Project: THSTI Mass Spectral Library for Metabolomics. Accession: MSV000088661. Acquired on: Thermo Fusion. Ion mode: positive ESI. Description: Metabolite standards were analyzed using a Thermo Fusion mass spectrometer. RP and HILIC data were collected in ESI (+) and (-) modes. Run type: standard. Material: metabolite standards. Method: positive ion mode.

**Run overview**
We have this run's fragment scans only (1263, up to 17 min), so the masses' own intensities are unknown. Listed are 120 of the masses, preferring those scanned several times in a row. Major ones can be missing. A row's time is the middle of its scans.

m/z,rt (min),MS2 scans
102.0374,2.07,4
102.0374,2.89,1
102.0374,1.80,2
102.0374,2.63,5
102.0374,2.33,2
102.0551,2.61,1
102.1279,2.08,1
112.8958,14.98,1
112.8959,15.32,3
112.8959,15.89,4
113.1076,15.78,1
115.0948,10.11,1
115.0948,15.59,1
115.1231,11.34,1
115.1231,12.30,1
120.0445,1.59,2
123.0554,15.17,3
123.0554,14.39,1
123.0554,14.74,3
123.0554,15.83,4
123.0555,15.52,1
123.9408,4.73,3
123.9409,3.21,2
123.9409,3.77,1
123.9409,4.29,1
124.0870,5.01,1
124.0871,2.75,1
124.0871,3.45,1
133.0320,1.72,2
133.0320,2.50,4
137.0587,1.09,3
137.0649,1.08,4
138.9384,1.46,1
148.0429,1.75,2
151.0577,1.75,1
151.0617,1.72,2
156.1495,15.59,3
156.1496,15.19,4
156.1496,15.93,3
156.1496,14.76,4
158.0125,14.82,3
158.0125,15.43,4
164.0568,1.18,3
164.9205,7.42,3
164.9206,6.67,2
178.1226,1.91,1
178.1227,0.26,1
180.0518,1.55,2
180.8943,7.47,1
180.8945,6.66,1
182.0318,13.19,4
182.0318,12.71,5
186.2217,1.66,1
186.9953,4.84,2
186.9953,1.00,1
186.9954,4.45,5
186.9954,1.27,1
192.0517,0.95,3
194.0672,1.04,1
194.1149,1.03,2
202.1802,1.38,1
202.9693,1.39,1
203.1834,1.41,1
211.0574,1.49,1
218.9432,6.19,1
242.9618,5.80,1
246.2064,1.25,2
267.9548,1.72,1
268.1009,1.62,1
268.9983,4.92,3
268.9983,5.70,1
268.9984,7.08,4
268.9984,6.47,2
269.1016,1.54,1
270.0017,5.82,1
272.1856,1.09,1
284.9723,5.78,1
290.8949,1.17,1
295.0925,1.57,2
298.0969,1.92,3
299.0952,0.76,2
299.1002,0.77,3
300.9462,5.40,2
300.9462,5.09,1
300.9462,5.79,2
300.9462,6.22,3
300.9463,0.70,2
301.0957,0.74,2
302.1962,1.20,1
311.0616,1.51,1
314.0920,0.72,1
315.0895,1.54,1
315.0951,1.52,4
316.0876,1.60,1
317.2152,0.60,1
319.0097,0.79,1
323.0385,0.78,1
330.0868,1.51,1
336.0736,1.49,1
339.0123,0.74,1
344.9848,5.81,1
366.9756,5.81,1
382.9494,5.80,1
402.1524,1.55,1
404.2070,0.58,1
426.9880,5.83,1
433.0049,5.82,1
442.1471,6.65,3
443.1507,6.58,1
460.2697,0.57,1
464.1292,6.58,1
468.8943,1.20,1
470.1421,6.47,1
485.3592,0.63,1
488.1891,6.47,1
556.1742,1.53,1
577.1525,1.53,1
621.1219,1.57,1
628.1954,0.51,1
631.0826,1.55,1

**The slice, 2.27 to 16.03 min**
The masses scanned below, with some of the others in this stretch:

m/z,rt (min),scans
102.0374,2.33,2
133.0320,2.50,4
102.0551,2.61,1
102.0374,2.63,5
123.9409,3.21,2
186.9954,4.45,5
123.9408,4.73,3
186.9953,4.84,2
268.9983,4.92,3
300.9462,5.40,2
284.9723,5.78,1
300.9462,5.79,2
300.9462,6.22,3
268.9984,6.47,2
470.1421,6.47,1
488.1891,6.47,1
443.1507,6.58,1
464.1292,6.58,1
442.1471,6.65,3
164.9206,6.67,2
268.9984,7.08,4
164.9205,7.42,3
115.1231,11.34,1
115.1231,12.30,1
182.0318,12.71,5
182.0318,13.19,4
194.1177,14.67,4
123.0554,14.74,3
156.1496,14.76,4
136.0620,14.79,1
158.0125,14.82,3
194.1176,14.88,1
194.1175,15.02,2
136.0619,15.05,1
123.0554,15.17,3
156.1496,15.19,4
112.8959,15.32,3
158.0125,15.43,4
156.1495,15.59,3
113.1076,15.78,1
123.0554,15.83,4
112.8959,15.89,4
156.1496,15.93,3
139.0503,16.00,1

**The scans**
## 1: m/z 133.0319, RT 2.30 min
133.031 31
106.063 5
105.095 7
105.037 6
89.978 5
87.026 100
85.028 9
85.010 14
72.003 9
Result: Neutral losses: CH2O2 to 87.026. C5H9O2S+; most likely C5H8O2S as [M+H]+. No structure assigned.
Candidates for C5H8O2S [M+H]+, with the chance of each: 3-methylsulfanyloxolan-2-one, CSC1CCOC1=O (0.10); none of these (0.90)

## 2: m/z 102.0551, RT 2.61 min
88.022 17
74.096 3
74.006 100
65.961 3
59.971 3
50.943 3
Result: Tentative composition C4H8NO2+. May be an in-source fragment.

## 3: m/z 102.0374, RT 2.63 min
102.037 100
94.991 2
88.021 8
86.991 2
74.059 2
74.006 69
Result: Neutral losses: C2H4 to 74.006. C4H8NS+; most likely C4H7NS as [M+H]+. No structure assigned.
Candidates for C4H7NS [M+H]+, with the chance of each: 4-Methyl-3-thiazoline, CC1=NCSC1 (0.14); none of these (0.86)

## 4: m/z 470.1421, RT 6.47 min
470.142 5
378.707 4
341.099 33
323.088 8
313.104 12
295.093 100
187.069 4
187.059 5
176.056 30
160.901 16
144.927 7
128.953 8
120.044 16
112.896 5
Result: C20H20N7O7+; most likely C20H19N7O7 as [M+H]+. No structure assigned.
Candidates for C20H19N7O7 [M+H]+, with the chance of each: N=c1nc(O)c2nc(CN(C=O)c3ccc(C(=O)NC(CCC(=O)O)C(=O)O)cc3)cnc2[nH]1 (0.45); none of these (0.55)

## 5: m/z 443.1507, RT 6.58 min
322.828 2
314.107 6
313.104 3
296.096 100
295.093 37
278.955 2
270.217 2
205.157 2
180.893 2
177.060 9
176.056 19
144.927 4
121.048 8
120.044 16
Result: Composition C19H20N7O6+; not identified further. What was isolated is the M+1 isotope of that ion.

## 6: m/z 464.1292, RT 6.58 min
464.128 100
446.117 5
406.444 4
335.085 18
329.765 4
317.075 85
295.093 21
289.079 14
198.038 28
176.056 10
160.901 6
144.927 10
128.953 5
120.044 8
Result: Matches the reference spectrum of folic acid. Formula C19H19N7O6, ion [M+Na]+, structure Nc1nc(=O)c2nc(CNc3ccc(C(=O)NC(CCC(=O)O)C(=O)O)cc3)cnc2[nH]1.

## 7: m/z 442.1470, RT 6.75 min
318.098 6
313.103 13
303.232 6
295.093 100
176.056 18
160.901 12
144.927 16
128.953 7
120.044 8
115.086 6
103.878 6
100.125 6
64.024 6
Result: Comes out with scan 6, and the two masses fit one molecule, C19H19N7O6, as [M+Na]+ there and [M+H]+ here. folic acid, Nc1nc(=O)c2nc(CNc3ccc(C(=O)NC(CCC(=O)O)C(=O)O)cc3)cnc2[nH]1; C19H19N7O6, [M+H]+. No standard was run.
Candidates for C19H19N7O6 [M+H]+, with the chance of each: folic acid, Nc1nc(=O)c2nc(CNc3ccc(C(=O)NC(CCC(=O)O)C(=O)O)cc3)cnc2[nH]1 (0.94); none of these (0.06)

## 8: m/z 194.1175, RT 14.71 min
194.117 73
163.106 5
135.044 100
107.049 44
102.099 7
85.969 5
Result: Composition C11H16NO2+; not identified further.

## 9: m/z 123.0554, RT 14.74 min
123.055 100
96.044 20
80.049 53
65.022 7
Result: C6H7N2O+; most likely C6H6N2O as [M+H]+. No structure assigned.
Candidates for C6H6N2O [M+H]+, with the chance of each: Nicotinamide, NC(=O)c1cccnc1 (0.48); Isonicotinamide, NC(=O)c1ccncc1 (0.22); none of these (0.30)

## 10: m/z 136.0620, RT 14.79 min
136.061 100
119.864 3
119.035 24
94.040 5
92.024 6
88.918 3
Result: Composition C5H6N5+; not identified further.

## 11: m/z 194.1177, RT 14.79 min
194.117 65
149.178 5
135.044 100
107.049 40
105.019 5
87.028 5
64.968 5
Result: Composition C11H16NO2+; not identified further.

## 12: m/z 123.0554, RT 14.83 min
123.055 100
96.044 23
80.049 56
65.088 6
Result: C6H7N2O+; most likely C6H6N2O as [M+H]+. No structure assigned.
Candidates for C6H6N2O [M+H]+, with the chance of each: Nicotinamide, NC(=O)c1cccnc1 (0.48); Isonicotinamide, NC(=O)c1ccncc1 (0.21); none of these (0.31)

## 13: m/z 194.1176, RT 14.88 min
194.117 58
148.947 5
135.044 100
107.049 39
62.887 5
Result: Composition C11H16NO2+; not identified further.

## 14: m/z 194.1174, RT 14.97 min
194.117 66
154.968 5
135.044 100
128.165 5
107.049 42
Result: Composition C11H16NO2+; not identified further.

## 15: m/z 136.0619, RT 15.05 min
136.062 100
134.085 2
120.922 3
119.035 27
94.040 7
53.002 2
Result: Composition C5H6N5+; not identified further.

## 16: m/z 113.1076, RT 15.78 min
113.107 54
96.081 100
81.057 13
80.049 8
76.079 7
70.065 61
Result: Neutral losses: NH3 to 96.081. C6H13N2+; most likely C6H12N2 as [M+H]+. No structure assigned.

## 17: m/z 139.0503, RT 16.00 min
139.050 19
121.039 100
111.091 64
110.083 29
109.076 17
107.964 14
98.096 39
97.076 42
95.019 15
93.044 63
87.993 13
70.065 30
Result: Neutral losses: H2O to 121.039, CH2O2 to 93.044. C6H7N2O2+; most likely C6H6N2O2 as [M+H]+. No structure assigned.

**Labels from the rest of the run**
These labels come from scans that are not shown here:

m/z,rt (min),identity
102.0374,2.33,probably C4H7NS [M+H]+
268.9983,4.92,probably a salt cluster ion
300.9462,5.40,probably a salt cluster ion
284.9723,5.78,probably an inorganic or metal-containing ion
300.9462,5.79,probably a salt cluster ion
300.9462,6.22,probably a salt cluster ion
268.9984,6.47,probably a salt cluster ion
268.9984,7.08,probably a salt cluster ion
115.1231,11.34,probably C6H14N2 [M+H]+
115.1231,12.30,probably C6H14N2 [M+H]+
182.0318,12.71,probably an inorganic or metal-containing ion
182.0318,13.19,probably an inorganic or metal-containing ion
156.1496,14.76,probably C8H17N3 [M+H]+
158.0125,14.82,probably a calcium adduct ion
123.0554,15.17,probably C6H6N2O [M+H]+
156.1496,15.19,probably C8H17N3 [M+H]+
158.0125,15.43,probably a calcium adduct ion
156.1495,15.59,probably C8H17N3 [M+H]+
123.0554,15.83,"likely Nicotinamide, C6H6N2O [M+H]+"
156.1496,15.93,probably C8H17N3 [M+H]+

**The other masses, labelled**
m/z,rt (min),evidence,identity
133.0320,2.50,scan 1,probably C5H8O2S [M+H]+
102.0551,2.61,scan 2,tentatively C4H8NO2+
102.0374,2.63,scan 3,probably C4H7NS [M+H]+
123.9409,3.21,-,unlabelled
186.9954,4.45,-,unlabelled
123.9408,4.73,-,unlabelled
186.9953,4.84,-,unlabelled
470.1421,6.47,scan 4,probably C20H19N7O7 [M+H]+
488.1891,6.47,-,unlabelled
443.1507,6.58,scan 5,perhaps an isotope peak of C19H20N7O6+
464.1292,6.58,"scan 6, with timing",probably [M+Na]+ of the molecule that gives 442.1471 (folic acid)
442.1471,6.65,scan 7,"folic acid, C19H19N7O6 [M+H]+"
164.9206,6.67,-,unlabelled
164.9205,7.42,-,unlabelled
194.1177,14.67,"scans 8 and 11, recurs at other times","C11H16NO2+ (perhaps background, or a peak's tail)"
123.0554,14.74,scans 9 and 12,probably C6H6N2O [M+H]+
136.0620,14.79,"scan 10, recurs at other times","C5H6N5+ (perhaps background, or a peak's tail)"
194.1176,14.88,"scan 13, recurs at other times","C11H16NO2+ (perhaps background, or a peak's tail)"
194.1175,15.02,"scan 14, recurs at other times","C11H16NO2+ (perhaps background, or a peak's tail)"
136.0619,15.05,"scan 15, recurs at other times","C5H6N5+ (perhaps background, or a peak's tail)"
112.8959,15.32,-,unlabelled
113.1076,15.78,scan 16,probably C6H12N2 [M+H]+
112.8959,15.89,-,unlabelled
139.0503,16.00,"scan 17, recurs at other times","probably C6H6N2O2 [M+H]+ (perhaps background, or a peak's tail)"

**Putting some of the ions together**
- At 6.65 min, 2 masses probably come from one molecule, folic acid (C19H19N7O6): 442.1471 [M+H]+ and 464.1292 [M+Na]+.